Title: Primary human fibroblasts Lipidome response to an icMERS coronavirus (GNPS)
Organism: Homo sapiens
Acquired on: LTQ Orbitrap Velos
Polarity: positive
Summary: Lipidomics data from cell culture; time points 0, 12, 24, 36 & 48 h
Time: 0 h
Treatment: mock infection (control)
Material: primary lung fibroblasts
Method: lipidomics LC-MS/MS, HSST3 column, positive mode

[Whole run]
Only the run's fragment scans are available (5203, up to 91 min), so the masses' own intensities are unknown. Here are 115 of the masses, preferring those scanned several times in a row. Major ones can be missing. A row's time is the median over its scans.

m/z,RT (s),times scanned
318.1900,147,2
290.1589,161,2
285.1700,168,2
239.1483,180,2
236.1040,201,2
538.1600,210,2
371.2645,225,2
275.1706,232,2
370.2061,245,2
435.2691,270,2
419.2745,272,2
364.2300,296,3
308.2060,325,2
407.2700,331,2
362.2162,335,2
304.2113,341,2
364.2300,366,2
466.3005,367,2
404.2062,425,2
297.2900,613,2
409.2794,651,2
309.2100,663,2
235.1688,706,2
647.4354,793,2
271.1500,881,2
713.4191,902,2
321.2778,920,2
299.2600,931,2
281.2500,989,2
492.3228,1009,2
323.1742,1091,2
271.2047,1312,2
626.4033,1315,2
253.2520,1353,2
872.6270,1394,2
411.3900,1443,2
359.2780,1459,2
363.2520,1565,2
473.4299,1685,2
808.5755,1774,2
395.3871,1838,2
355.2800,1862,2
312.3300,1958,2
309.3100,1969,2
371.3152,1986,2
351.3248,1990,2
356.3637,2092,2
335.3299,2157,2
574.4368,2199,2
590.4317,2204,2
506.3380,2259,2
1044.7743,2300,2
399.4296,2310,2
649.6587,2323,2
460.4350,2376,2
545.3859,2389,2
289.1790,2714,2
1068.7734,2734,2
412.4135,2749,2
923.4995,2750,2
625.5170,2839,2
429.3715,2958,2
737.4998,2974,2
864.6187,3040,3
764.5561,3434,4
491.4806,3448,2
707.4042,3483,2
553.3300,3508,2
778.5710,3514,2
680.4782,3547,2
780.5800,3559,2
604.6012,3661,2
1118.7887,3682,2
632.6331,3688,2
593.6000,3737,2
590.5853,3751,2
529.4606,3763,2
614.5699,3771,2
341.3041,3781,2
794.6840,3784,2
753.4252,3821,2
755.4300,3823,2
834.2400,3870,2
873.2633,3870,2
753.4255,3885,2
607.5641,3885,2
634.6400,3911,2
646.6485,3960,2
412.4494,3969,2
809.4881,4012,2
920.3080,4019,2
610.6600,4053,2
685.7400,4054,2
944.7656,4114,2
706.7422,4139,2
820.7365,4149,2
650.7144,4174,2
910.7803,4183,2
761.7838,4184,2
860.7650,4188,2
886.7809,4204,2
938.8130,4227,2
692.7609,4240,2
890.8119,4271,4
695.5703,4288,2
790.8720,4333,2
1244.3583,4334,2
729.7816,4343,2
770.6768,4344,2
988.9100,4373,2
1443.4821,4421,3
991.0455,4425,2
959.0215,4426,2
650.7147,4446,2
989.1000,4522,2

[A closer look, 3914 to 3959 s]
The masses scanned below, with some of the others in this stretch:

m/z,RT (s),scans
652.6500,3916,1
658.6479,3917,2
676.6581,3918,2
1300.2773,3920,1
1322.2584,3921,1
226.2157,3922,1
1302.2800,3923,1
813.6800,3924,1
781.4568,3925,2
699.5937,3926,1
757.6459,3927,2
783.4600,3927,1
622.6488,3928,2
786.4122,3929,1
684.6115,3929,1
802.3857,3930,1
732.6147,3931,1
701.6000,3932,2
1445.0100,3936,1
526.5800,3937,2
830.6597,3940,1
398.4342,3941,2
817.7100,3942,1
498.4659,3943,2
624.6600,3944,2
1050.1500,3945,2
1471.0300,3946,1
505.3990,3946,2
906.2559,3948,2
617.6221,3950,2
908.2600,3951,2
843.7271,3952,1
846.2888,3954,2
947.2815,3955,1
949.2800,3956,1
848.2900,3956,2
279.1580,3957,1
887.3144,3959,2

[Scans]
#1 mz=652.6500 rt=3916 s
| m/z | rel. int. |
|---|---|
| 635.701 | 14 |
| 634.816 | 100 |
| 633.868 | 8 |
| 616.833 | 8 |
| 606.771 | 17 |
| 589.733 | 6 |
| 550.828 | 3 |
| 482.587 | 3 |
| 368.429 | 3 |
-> Likely inorganic or metal-containing ion.

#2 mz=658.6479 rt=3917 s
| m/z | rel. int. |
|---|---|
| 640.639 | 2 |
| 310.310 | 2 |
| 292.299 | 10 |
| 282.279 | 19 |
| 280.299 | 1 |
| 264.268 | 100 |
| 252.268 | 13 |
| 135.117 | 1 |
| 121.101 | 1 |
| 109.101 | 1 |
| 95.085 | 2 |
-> The fragments point to ceramide: Cer 18:1;O2/26:1, C44H85NO3, [M+H-H2O]+.
Peak assignments:
- 252.268: C17H34N+
- 264.268: C18H34N+
- 282.279: C18H36NO+
- 292.299: C20H38N+

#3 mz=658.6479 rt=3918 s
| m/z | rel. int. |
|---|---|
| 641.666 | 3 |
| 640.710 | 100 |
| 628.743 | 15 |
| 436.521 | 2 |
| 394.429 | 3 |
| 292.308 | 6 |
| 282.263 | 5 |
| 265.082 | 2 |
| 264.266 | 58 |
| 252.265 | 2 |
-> Fragments are those of a ceramide. Mass fits Cer 18:1;O2/26:1, C44H85NO3, as [M+H-H2O]+.

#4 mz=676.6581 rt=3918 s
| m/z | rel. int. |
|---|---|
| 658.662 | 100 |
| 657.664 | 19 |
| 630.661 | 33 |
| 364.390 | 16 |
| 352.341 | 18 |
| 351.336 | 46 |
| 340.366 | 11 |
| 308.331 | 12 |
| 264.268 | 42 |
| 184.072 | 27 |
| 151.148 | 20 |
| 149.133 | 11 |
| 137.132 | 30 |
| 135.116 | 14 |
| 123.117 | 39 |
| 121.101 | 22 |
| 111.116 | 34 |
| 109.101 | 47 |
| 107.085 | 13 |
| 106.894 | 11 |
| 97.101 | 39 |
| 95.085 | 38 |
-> Comes out with scan 2, and together they fit one molecule, C44H85NO3, as [M+H-H2O]+ there and [M+H]+ here. Level 3: Cer 18:1;O2/26:1 | C44H85NO3 | [M+H]+.
Peak assignments:
- 95.085: C7H11+
- 97.101: C7H13+
- 107.085: C8H11+
- 109.101: C8H13+
- 111.116: C8H15+
- 121.101: C9H13+
- 123.117: C9H15+
- 135.116: C10H15+
- 137.132: C10H17+
- 149.133: C11H17+
- 151.148: C11H19+
- 264.268: C18H34N+
- 308.331: C21H42N+

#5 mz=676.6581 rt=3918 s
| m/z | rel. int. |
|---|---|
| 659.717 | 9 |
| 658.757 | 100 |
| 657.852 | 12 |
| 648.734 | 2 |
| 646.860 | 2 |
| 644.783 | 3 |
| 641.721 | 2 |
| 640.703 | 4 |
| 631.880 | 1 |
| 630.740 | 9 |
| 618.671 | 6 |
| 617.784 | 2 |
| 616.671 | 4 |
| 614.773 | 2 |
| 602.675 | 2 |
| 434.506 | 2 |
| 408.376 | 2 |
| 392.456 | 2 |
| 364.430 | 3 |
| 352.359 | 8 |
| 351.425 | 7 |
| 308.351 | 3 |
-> Appears at about the same time as scan 2, and the two masses fit one molecule, C44H85NO3, as [M+H-H2O]+ there and [M+H]+ here. Without that clue: Likely inorganic or metal-containing ion.

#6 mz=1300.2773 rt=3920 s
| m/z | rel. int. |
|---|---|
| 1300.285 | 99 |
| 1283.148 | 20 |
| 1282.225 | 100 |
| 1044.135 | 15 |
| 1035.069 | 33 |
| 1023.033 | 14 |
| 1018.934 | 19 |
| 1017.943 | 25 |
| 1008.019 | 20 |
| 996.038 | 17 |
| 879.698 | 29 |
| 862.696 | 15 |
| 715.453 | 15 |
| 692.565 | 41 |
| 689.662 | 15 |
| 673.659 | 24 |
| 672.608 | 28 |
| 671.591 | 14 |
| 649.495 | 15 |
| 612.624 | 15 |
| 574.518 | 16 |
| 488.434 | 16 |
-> Tentative composition C84H167N2O6+. Another ion of the same compound would help confirm this. Much of the strong signal is not assigned to this ion.

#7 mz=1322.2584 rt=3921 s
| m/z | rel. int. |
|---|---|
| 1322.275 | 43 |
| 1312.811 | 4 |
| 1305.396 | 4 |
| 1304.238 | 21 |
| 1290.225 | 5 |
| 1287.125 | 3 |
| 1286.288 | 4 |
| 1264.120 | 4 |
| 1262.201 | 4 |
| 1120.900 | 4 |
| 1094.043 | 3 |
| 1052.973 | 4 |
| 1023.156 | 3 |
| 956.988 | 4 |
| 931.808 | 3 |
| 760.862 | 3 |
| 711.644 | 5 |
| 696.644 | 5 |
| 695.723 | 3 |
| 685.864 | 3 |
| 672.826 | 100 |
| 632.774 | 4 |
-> Tentative composition C84H166N2NaO6+. Another ion of the same compound would help confirm this. Much of the strong signal is not assigned to this ion.

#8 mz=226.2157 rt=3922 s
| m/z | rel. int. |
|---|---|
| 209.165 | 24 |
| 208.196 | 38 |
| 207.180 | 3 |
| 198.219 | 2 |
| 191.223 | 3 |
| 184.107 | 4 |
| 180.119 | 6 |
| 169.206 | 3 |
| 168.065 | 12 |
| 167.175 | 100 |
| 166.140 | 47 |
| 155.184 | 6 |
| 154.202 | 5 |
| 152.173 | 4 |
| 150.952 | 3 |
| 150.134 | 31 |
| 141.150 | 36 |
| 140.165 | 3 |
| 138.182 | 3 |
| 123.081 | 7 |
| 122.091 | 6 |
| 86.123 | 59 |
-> Tentative composition C14H28NO+. Much of the strong signal is not assigned to this ion.

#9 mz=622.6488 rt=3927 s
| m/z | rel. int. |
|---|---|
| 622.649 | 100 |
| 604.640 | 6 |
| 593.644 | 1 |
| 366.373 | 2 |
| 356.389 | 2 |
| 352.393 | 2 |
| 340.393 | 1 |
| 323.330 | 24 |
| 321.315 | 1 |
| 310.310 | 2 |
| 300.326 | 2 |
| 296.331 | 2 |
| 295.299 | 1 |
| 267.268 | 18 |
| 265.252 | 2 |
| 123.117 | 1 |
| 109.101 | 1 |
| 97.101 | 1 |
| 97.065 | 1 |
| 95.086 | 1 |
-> Tentative composition C41H84NO2+.
Peak assignments:
- 95.086: C7H11+
- 109.101: C8H13+
- 265.252: C18H33O+
- 267.268: C18H35O+
- 295.299: C20H39O+
- 296.331: C20H42N+
- 300.326: C19H42NO+
- 310.310: C20H40NO+
- 323.330: C22H43O+
- 352.393: C24H50N+
- 356.389: C23H50NO+
- 366.373: C24H48NO+
- 604.640: C41H82NO+ (H2O lost)
- 622.649: precursor

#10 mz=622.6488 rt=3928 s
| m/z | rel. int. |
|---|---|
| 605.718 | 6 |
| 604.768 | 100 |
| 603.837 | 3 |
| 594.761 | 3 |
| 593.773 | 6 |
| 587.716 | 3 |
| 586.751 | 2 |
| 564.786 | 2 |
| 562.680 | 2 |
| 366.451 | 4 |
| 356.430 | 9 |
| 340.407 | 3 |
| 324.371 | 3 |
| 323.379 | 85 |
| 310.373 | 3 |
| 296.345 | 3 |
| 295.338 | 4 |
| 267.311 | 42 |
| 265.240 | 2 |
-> Tentative composition C41H84NO2+. A better scan would help confirm this.

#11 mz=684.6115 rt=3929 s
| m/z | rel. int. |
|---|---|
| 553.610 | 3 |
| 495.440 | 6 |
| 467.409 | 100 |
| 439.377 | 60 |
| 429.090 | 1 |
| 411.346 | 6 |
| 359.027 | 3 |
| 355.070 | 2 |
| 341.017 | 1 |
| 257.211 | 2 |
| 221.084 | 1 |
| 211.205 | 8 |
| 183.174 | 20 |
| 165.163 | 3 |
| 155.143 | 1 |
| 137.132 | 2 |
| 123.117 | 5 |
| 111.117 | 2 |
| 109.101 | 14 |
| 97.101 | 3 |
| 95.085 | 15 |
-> triacylglycerol; TG 38:0; C41H78O6; [M+NH4]+.
Peak assignments:
- 95.085: C7H11+
- 109.101: C8H13+
- 123.117: C9H15+
- 183.174: C12H23O+
- 211.205: C14H27O+
- 411.346: C25H47O4+
- 439.377: C27H51O4+
- 467.409: C29H55O4+
- 495.440: C31H59O4+ (C10H23NO2 lost)

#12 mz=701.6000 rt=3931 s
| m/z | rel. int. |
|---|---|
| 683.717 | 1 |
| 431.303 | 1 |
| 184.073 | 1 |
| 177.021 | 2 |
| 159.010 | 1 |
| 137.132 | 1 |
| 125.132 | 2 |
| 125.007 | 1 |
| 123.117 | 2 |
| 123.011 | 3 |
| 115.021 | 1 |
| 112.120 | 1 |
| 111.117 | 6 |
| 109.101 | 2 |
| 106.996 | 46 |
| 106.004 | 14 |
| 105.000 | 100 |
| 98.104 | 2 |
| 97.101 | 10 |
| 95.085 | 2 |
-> Small ions: 111.117 C8H15+, 97.101 C7H13+. Formula: undetermined. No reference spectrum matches.

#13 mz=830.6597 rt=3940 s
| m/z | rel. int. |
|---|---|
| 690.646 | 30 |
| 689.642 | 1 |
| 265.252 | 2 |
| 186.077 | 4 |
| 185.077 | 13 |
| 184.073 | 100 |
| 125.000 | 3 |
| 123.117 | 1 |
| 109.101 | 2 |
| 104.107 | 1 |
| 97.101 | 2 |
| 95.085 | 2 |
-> PC 39:1, C47H92NO8P, [M+H]+; phosphatidylcholine by its class-specific fragments.
Peak assignments:
- 184.073: C5H15NO4P+

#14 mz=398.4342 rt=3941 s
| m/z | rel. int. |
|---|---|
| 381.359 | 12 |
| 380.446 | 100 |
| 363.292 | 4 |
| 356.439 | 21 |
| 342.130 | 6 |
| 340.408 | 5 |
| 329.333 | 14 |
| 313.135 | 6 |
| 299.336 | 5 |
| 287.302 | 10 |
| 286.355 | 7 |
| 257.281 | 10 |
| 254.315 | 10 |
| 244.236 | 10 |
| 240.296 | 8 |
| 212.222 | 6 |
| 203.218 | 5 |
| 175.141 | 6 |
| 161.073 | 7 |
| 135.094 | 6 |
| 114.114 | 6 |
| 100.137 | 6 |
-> Tentative composition C26H56NO+. A better scan would help confirm this. Much of the strong signal is not assigned to this ion.

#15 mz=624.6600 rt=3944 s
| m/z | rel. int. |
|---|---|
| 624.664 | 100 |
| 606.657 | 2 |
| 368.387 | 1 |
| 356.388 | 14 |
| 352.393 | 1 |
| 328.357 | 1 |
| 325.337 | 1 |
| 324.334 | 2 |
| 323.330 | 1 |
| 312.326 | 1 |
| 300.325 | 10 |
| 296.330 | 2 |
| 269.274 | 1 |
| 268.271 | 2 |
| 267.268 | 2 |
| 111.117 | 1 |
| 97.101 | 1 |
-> Small ions: 111.117 C8H15+, 97.101 C7H13+. Tentative formulas, best first: C41H86NO2+ 0.29. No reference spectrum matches.

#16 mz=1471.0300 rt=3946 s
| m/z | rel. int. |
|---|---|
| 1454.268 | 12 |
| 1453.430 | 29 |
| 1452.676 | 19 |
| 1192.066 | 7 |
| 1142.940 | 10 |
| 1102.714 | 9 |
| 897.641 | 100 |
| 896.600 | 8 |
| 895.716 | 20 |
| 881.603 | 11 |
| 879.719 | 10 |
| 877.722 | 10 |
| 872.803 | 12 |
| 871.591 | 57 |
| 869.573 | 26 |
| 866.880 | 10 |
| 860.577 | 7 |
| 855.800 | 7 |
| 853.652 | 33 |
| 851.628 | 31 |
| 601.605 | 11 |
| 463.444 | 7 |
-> Tentative composition C81H150NO17P2+. Much of the strong signal is not assigned to this ion.

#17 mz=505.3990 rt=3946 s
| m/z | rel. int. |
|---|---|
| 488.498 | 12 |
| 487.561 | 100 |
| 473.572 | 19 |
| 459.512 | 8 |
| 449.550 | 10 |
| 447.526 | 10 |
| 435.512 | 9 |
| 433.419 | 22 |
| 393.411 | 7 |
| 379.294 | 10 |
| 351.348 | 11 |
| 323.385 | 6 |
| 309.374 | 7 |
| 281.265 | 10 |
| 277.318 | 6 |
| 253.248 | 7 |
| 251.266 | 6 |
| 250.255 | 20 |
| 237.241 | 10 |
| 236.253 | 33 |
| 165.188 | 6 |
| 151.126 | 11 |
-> Tentative composition C30H53N2O4+. A better scan would help confirm this.

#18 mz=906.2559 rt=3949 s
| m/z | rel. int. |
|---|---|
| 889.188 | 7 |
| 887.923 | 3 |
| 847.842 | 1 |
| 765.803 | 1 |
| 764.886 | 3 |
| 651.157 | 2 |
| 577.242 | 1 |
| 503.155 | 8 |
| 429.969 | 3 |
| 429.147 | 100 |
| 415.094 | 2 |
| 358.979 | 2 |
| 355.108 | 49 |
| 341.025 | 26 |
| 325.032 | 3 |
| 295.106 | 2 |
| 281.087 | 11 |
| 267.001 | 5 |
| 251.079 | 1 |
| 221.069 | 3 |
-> Likely siloxane background ion. A better scan would help confirm this.

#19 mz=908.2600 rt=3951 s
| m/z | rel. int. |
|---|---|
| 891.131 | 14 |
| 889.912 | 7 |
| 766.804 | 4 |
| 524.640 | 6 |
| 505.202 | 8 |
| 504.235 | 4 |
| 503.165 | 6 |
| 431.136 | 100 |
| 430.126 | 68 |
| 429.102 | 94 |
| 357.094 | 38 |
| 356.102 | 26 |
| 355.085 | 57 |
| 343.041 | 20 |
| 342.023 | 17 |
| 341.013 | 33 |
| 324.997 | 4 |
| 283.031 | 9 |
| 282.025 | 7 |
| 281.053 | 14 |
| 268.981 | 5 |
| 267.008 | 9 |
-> Likely siloxane background ion. A better scan would help confirm this.

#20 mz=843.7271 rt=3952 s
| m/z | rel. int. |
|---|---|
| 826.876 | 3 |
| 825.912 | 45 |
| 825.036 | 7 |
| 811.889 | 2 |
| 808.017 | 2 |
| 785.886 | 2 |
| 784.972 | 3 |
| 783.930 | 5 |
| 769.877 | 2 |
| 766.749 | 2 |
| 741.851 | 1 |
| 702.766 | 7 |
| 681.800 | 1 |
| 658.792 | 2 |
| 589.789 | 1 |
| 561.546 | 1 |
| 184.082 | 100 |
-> The ion is C49H100N2O6P+. A better scan would help confirm this.

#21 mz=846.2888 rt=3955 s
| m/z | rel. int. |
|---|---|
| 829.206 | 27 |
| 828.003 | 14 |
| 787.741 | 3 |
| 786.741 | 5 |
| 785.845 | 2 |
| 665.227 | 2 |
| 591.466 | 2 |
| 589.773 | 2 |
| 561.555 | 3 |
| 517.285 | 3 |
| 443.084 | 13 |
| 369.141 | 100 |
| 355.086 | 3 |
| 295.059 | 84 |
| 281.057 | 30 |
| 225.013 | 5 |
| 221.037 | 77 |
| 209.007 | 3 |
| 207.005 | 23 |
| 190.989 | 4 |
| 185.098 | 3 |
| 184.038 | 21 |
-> Likely siloxane background ion. A better scan would help confirm this.

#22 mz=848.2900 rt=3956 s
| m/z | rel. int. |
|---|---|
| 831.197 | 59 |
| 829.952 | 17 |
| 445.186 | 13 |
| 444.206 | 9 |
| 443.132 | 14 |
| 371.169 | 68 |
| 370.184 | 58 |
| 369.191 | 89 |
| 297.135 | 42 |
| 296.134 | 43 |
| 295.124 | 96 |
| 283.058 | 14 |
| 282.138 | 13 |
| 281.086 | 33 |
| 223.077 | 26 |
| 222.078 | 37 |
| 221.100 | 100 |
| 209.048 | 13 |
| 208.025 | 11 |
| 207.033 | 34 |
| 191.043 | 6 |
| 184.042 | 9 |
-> Likely siloxane background ion. A better scan would help confirm this.

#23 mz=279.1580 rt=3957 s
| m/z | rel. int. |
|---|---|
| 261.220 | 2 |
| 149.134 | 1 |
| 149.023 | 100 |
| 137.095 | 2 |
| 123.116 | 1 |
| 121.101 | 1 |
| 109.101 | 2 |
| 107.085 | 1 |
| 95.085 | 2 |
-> Tentatively Dibutyl phthalate, CCCCOC(=O)c1ccccc1C(=O)OCCCC or a related isomer (C16H22O4, [M+H]+). Likely class: Benzene and substituted derivatives.
Peak assignments:
- 149.023: C8H5O3+ (C8H18O lost)

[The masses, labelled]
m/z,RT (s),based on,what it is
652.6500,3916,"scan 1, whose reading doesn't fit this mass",no label
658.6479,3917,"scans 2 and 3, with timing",probably [M+H-H2O]+ of the molecule that gives 676.6581 (Cer 18:1;O2/26:1)
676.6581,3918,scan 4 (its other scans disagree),"Cer 18:1;O2/26:1, C44H85NO3 [M+H]+"
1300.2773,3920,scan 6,tentatively C84H167N2O6+ (the spectrum may be mixed)
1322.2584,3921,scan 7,tentatively C84H166N2NaO6+ (the spectrum may be mixed)
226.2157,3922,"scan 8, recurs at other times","tentatively C14H28NO+ (the spectrum may be mixed) (perhaps background, or a peak's tail)"
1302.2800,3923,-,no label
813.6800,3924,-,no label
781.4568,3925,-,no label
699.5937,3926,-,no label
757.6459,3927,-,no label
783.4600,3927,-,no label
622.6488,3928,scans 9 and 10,tentatively C41H84NO2+
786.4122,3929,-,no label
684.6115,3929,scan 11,"TG 38:0, C41H78O6 [M+NH4]+"
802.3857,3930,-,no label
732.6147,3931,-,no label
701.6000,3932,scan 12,no label
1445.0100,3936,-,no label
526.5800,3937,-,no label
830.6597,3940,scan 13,"PC 39:1, C47H92NO8P [M+H]+"
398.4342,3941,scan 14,tentatively C26H56NO+ (the spectrum may be mixed)
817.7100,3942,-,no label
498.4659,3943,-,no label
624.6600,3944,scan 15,no label
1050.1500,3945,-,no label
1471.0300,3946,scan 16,tentatively C81H150NO17P2+ (the spectrum may be mixed)
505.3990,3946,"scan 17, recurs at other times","tentatively C30H53N2O4+ (perhaps background, or a peak's tail)"
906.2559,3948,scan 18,probably a siloxane background ion
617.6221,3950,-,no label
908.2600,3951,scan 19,probably a siloxane background ion
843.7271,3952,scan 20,probably C49H100N2O6P+
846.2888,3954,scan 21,probably a siloxane background ion
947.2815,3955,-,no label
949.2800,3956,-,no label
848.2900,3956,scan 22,probably a siloxane background ion
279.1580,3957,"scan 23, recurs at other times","tentatively Dibutyl phthalate or an isomer, C16H22O4 [M+H]+, usually a lab contaminant (perhaps background, or a peak's tail)"
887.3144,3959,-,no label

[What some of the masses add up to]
- At 3918 s, 2 masses probably come from one molecule, Cer 18:1;O2/26:1 (C44H85NO3): 676.6581 [M+H]+ and 658.6479 [M+H-H2O]+.